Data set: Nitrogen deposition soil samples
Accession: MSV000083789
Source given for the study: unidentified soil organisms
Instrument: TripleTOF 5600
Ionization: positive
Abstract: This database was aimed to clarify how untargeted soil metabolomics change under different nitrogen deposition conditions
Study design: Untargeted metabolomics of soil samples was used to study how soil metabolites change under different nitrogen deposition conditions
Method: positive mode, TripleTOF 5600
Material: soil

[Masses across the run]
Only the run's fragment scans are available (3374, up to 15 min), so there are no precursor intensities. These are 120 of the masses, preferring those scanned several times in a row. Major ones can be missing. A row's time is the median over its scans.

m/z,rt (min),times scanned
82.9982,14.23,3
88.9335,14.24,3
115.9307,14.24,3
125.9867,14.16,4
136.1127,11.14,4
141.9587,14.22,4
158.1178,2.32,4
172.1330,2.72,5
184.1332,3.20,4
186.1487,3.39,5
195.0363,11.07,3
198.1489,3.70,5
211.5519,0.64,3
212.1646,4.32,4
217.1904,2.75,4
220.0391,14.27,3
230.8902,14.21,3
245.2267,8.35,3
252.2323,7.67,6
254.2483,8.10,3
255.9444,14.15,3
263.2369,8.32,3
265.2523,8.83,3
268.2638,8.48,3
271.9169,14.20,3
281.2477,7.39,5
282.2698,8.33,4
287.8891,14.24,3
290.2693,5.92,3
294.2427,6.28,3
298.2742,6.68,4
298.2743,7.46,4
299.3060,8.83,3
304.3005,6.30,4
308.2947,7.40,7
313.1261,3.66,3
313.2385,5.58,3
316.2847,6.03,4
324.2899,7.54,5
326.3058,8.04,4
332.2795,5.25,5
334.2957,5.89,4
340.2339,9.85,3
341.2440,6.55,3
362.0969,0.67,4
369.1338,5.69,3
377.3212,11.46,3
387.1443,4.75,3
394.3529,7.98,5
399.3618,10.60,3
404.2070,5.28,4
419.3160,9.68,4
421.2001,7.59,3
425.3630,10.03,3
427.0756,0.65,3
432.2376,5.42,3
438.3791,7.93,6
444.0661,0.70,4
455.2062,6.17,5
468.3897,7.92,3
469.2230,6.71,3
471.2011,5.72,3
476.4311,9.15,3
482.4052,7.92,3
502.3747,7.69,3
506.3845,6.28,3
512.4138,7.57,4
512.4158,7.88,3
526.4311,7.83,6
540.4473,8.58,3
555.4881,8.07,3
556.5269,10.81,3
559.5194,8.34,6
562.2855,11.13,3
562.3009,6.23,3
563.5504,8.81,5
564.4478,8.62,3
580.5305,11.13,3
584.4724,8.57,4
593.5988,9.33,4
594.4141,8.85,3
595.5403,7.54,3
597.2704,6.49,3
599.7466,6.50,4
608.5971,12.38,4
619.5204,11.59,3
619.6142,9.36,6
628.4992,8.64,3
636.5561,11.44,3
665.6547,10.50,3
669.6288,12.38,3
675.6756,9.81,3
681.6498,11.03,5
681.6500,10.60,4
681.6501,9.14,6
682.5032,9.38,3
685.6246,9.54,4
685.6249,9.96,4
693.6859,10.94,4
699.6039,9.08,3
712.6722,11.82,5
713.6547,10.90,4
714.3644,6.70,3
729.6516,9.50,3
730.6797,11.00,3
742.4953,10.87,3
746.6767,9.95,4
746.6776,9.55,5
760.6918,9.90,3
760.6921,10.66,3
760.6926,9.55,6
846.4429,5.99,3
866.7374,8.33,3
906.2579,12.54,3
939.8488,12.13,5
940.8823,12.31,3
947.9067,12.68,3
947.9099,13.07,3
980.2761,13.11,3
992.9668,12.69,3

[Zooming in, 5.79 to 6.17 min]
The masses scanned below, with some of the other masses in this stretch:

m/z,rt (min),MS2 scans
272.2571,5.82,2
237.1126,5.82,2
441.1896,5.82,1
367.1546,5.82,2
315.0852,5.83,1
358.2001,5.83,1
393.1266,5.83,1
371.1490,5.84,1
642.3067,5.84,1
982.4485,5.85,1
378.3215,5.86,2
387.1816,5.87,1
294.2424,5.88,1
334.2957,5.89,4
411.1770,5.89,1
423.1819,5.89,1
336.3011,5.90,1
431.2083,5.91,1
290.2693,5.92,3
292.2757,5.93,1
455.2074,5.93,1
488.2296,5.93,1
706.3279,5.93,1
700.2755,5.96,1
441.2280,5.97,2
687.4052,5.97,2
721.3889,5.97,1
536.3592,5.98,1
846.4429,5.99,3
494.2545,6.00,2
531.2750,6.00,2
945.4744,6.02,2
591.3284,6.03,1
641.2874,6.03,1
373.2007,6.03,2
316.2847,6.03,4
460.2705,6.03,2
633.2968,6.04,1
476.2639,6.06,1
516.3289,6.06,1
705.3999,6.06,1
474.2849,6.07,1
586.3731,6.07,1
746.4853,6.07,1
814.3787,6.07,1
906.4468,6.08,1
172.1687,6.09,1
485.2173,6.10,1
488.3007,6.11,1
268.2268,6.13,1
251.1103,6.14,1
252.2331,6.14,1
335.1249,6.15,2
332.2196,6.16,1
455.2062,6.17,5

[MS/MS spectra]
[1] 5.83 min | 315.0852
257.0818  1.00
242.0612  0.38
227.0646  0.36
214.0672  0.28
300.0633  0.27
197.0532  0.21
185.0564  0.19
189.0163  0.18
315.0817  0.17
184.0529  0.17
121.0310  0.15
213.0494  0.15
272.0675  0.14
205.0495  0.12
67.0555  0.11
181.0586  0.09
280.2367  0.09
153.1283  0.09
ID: Ion formula probably C17H15O6+.

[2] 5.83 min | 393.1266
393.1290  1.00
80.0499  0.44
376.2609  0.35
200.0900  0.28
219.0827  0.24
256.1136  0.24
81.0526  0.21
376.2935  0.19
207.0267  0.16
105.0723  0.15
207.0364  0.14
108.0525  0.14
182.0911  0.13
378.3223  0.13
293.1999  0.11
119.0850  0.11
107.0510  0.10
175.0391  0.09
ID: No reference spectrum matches. Formula: undetermined. Small ions: 80.0499 C5H6N+.

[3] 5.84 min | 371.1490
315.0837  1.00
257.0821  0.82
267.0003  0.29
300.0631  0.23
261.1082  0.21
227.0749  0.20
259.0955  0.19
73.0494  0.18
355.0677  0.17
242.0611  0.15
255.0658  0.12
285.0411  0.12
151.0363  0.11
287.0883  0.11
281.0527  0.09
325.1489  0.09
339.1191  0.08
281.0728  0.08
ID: Likely formula C21H22O6 ([M+H]+, ion C21H23O6+). Estimated probability 0.71.
Peak assignments: 315.0837 C17H15O6+ (loss of C4H8); 285.0411 C15H9O6+ (loss of C6H14); 259.0955 C15H15O4+; 257.0821 C15H13O4+; 255.0658 C15H11O4+

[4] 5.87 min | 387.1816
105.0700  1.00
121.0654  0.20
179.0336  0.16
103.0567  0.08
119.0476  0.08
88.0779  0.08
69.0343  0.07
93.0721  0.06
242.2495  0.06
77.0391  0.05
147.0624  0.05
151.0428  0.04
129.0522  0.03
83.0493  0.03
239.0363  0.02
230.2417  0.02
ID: Ion formula probably C22H27O6+. A better scan would help confirm this. Estimated probability 0.72.
Candidates for C22H26O6 [M+H]+, with the chance of each: Cc1ccc(C2OC3COC(c4ccc(C)cc4)OC3C(C(O)CO)O2)cc1 0.21; Cc1ccccc1C1(C)OC2COC(c3ccccc3)OC2C(C(O)CO)O1 0.07; Cc1ccc(C2OCC(C(O)C(O)C3COC(c4ccc(C)cc4)O3)O2)cc1 0.04; CC1(c2ccccc2)OC2COC(C)(c3ccccc3)OC2C(C(O)CO)O1 0.03; Cc1ccc(C2OCC(C3OC(c4ccc(C)cc4)OC3C(O)CO)O2)cc1 0.03; not listed 0.62
Peak assignments: 179.0336 C9H7O4+; 121.0654 C8H9O+; 105.0700 C8H9+; 77.0391 C6H5+; 69.0343 C4H5O+

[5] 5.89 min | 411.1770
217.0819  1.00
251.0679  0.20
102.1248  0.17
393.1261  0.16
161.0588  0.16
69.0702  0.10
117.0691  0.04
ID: Ion formula probably C22H28NaO6+. Estimated probability 0.85.
Peak assignments: 251.0679 C14H12NaO3+; 217.0819 C11H14NaO3+; 69.0702 C5H9+

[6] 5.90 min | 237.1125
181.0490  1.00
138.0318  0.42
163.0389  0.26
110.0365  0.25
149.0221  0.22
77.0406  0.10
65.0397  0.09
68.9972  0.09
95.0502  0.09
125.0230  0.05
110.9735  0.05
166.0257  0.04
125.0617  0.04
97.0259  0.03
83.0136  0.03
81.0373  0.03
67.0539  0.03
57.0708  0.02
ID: Tentatively 2,4-dihydroxy-6-methoxy-3-(3-methylbut-2-enyl)benzaldehyde, COc1cc(O)c(CC=C(C)C)c(O)c1C=O (C13H16O4, [M+H]+). Estimated probability 0.61.
Candidates for C13H16O4 [M+H]+, with the chance of each: 2,4-dihydroxy-6-methoxy-3-(3-methylbut-2-enyl)benzaldehyde, COc1cc(O)c(CC=C(C)C)c(O)c1C=O 0.61; 4,6-dihydroxy-2-methoxy-3-(3-methylbut-2-enyl)benzaldehyde, COc1c(C=O)c(O)cc(O)c1CC=C(C)C 0.08; COC1=C(O)C(=O)C(C)=C(CC=C(C)C)C1=O 0.05; not listed 0.26
Peak assignments: 181.0490 C9H9O4+ (loss of C4H8); 163.0389 C9H7O3+ (loss of C4H10O); 149.0221 C8H5O3+ (loss of C5H12O); 125.0230 C6H5O3+; 95.0502 C6H7O+; 68.9972 C3HO2+; 65.0397 C5H5+

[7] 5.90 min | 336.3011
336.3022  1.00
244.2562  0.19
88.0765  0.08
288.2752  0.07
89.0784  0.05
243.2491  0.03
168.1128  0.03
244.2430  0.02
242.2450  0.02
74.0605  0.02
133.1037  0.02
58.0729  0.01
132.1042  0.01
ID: Ion formula probably C18H40NO4+. What was isolated is the M+2 isotope of that ion.

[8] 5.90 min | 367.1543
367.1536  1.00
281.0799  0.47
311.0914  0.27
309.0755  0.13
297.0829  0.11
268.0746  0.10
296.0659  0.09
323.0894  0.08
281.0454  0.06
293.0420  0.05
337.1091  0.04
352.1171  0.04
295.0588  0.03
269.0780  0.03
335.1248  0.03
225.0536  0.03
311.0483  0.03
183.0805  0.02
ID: Likely formula C22H22O5 ([M+H]+, ion C22H23O5+). Estimated probability 0.92.
Peak assignments: 367.1536 precursor; 337.1091 C20H17O5+ (loss of C2H6); 335.1248 C21H19O4+ (loss of CH4O); 323.0894 C19H15O5+ (loss of C3H8); 311.0914 C18H15O5+ (loss of C4H8); 309.0755 C18H13O5+ (loss of C4H10); 295.0588 C17H11O5+ (loss of C5H12); 281.0799 C17H13O4+ (loss of C5H10O); 281.0454 C16H9O5+ (loss of C6H14); 225.0536 C14H9O3+

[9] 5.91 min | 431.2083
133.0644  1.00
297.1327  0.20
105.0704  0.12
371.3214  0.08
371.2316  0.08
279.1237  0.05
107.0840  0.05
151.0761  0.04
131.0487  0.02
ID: Likely formula C24H30O7 ([M+H]+, ion C24H31O7+). Estimated probability 0.90.
Peak assignments: 297.1327 C15H21O6+; 279.1237 C15H19O5+; 133.0644 C9H9O+; 107.0840 C8H11+; 105.0704 C8H9+

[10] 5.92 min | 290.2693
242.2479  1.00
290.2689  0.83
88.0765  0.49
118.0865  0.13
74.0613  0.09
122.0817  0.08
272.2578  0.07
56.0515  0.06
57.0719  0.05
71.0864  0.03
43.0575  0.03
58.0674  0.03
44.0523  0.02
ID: [M+H]+ of C16H35NO3; a weak lead is N,N-bis(2-hydroxyethyl)dodecan-1-amine oxide, CCCCCCCCCCCC[N+]([O-])(CCO)CCO or something close to it. Estimated probability 0.51.
Peak assignments: 290.2689 precursor; 272.2578 C16H34NO2+ (loss of H2O); 242.2479 C15H32NO+ (loss of CH4O2); 122.0817 C4H12NO3+; 118.0865 C5H12NO2+; 88.0765 C4H10NO+; 74.0613 C3H8NO+

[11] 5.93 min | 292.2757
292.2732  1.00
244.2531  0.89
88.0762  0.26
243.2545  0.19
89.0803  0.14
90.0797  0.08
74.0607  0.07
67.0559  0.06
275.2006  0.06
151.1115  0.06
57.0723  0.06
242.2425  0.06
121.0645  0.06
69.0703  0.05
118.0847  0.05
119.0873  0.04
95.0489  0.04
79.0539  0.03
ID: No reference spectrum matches. Formula: undetermined. Small ions: 88.0762 C4H10NO+, 74.0607 C3H8NO+, 69.0703 C5H9+.

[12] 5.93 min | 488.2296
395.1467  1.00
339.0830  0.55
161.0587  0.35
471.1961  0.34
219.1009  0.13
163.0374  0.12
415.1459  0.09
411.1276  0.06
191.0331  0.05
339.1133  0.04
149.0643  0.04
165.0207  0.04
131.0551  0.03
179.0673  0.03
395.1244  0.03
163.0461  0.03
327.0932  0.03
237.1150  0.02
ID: Likely formula C26H30O8 ([M+NH4]+, ion C26H34NO8+). Estimated probability 0.90.
Peak assignments: 395.1467 C23H23O6+; 219.1009 C13H15O3+; 191.0331 C10H7O4+; 161.0587 C10H9O2+

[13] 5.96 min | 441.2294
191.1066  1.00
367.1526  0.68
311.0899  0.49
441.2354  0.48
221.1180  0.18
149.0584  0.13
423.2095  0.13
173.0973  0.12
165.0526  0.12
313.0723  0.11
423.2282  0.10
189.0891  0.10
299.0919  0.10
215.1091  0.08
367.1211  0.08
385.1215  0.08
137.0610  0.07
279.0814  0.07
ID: Ion formula probably C26H33O6+. Estimated probability 0.51.
Peak assignments: 367.1526 C22H23O5+ (loss of C4H10O); 313.0723 C17H13O6+; 311.0899 C18H15O5+; 299.0919 C17H15O5+; 221.1180 C13H17O3+; 191.1066 C12H15O2+; 173.0973 C12H13O+; 149.0584 C9H9O2+; 137.0610 C8H9O2+

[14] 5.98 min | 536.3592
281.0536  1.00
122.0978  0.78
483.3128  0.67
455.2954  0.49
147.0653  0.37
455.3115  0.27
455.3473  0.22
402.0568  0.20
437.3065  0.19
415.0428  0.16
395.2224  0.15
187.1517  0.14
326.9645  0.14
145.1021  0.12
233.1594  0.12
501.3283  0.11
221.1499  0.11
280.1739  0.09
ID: Ion formula probably C30H50NO7+.

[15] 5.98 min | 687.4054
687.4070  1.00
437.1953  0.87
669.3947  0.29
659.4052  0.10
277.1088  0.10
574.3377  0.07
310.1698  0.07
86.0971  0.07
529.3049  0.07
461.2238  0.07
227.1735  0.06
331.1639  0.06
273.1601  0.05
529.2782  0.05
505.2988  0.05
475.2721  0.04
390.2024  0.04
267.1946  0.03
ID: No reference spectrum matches. Formula: undetermined. Losses from the precursor: H2O to 669.3947. Small ions: 86.0971 C5H12N+.

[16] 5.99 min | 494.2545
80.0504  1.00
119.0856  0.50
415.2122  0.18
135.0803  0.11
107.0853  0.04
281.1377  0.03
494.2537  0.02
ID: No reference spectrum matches. Tentative formulas, best first: C29H36NO6+, score 0.34. Small ions: 80.0504 C5H6N+.

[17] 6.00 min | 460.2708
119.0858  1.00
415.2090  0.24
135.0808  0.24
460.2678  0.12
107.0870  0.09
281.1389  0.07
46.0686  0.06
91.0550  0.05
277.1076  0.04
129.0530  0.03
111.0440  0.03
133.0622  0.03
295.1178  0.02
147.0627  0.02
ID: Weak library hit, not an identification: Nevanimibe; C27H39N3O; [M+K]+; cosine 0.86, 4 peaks. Formula: undetermined. Small ions: 119.0858 C9H11+, 107.0870 C8H11+.

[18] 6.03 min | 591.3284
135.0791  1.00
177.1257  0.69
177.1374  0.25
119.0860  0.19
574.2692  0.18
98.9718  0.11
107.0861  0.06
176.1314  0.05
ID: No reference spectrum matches. Formula: undetermined. Small ions: 119.0860 C9H11+, 107.0861 C8H11+.

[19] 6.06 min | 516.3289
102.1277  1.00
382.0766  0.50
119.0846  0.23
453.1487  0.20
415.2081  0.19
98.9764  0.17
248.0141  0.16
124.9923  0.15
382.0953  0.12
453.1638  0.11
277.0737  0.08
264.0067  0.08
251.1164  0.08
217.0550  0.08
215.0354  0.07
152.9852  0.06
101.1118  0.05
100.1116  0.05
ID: Ion formula probably C30H44NO6+. What was isolated is the M+2 isotope of that ion. Estimated probability 0.55.

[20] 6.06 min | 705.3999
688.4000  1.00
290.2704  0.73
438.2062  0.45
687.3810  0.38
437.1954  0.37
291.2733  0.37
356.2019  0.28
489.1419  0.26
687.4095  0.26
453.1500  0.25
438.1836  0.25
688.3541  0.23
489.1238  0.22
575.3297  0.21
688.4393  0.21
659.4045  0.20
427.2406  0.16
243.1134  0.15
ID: Ion formula probably C43H53N4O5+. Estimated probability 0.55.
Candidates for C43H52N4O5 [M+H]+, with the chance of each: CCC1=C(CC)c2nc1cc1nc(cc3[nH]c(cc4[nH]c(c(CC)c4CC)c2-c2c(CO)cc(OC)cc2OC)c(C)c3CCO)C(CCO)=C1C 0.15; CCC1=C(CC)c2nc1cc1[nH]c(cc3[nH]c(cc4nc(c2-c2c(CO)cc(OC)cc2OC)C(CC)=C4CC)c(C)c3CCO)c(CCO)c1C 0.11; not listed 0.74
Peak assignments: 575.3297 C38H43N2O3+; 438.1836 C27H24N3O3+; 437.1954 C27H25N4O2+; 356.2019 C25H26NO+; 291.2733 C14H35N4O2+; 290.2704 C16H36NO3+; 243.1134 C14H15N2O2+

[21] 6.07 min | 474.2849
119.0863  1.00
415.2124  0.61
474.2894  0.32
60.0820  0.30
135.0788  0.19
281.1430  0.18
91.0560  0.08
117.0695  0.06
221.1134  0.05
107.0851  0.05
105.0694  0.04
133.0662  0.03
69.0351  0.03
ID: Ion formula probably C27H40NO6+. A better scan would help confirm this. Estimated probability 0.89.
Peak assignments: 474.2894 precursor; 415.2124 C24H31O6+ (loss of C3H9N); 119.0863 C9H11+; 117.0695 C9H9+; 107.0851 C8H11+; 60.0820 C3H10N+

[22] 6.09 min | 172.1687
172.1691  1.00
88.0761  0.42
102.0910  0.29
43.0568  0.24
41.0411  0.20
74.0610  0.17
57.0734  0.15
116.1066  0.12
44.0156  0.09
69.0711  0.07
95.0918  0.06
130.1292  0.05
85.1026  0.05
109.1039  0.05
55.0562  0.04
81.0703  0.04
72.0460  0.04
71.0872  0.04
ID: Likely formula C10H21NO ([M+H]+, ion C10H22NO+). Estimated probability 0.98.
Candidates for C10H21NO [M+H]+, with the chance of each: Decanamide, CCCCCCCCCC(N)=O 0.49; not listed 0.51
Peak assignments: 172.1691 precursor; 116.1066 C6H14NO+ (loss of C4H8); 102.0910 C5H12NO+ (loss of C5H10); 88.0761 C4H10NO+ (loss of C6H12); 85.1026 C6H13+ (loss of C4H9NO); 81.0703 C6H9+; 74.0610 C3H8NO+ (loss of C7H14); 71.0872 C5H11+; 69.0711 C5H9+

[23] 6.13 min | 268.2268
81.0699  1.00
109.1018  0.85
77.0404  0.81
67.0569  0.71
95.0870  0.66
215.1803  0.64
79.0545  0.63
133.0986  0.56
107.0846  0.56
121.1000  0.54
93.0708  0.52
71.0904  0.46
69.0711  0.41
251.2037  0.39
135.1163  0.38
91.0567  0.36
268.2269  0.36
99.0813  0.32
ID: The ion is C16H30NO2+. Estimated probability 0.99.
Peak assignments: 268.2269 precursor; 215.1803 C16H23+ (loss of 2 H2O + NH3); 135.1163 C10H15+; 121.1000 C9H13+; 109.1018 C8H13+; 107.0846 C8H11+; 99.0813 C6H11O+; 95.0870 C7H11+; 93.0708 C7H9+; 81.0699 C6H9+; 79.0545 C6H7+; 69.0711 C5H9+

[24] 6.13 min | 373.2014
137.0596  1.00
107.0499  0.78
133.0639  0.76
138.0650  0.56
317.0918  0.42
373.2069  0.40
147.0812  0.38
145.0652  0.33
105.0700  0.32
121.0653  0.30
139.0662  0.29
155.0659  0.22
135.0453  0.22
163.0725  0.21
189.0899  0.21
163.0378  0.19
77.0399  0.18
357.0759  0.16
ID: The ion is C22H29O5+. This ion alone may not settle the call. Estimated probability 0.97.
Peak assignments: 189.0899 C12H13O2+; 163.0378 C9H7O3+; 147.0812 C10H11O+; 145.0652 C10H9O+; 137.0596 C8H9O2+; 135.0453 C8H7O2+; 133.0639 C9H9O+; 121.0653 C8H9O+; 107.0499 C7H7O+; 105.0700 C8H9+; 77.0399 C6H5+

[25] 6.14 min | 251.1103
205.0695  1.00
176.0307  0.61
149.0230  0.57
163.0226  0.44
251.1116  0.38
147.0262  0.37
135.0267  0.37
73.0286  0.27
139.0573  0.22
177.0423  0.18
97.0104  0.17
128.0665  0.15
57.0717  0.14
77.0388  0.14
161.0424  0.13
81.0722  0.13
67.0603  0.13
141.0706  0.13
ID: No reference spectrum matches. Formula: undetermined. Losses from the precursor: C2H6O to 205.0695. Small ions: 77.0388 C6H5+, 73.0286 C3H5O2+.

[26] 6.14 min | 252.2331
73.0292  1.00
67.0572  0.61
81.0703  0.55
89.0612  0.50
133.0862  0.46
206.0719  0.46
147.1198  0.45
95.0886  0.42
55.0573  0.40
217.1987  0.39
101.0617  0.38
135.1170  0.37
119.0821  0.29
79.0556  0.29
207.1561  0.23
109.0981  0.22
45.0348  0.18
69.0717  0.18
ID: The ion is C16H30NO+. A better scan would help confirm this. Some main peaks are unassigned, so the spectrum may be mixed.

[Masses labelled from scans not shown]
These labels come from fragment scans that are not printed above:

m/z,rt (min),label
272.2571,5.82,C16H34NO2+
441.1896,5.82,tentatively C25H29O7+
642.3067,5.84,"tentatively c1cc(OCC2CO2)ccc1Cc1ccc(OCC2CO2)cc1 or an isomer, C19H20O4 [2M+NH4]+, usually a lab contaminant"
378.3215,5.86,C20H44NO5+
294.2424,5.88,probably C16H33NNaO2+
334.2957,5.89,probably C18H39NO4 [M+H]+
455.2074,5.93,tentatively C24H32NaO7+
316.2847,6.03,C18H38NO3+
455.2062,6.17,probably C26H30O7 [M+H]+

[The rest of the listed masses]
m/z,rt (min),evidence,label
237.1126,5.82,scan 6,"tentatively 2,4-dihydroxy-6-methoxy-3-(3-methylbut-2-enyl)benzaldehyde, C13H16O4 [M+H]+"
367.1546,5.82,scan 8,probably C22H22O5 [M+H]+
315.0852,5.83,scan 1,tentatively C17H15O6+
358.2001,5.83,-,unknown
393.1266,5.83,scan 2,unknown
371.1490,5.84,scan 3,probably C21H22O6 [M+H]+
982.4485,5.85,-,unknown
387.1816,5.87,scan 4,tentatively C22H27O6+
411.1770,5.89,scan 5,tentatively C22H28NaO6+
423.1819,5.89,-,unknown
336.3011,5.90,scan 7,perhaps an isotope peak of C18H40NO4+
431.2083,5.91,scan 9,probably C24H30O7 [M+H]+
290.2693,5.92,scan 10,"tentatively N,N-bis(2-hydroxyethyl)dodecan-1-amine oxide or an isomer, C16H35NO3 [M+H]+, usually a lab contaminant"
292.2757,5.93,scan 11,unknown
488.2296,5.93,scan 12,probably C26H30O8 [M+NH4]+
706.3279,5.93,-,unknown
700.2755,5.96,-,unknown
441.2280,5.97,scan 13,tentatively C26H33O6+
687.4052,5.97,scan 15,unknown
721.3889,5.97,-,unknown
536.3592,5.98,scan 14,tentatively C30H50NO7+
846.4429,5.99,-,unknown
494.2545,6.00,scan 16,unknown
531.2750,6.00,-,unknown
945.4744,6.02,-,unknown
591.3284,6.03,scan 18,unknown
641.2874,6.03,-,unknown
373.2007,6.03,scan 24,probably C22H29O5+
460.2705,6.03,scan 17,unknown
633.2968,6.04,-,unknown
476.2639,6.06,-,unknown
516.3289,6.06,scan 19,perhaps an isotope peak of C30H44NO6+
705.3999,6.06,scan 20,tentatively C43H53N4O5+
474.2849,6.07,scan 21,tentatively C27H40NO6+
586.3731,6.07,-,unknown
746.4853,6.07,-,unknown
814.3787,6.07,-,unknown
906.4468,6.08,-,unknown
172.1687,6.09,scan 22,probably C10H21NO [M+H]+
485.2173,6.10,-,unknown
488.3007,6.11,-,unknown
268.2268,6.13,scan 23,C16H30NO2+
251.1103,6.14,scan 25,unknown
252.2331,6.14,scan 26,probably C16H30NO+ (the spectrum may be mixed)
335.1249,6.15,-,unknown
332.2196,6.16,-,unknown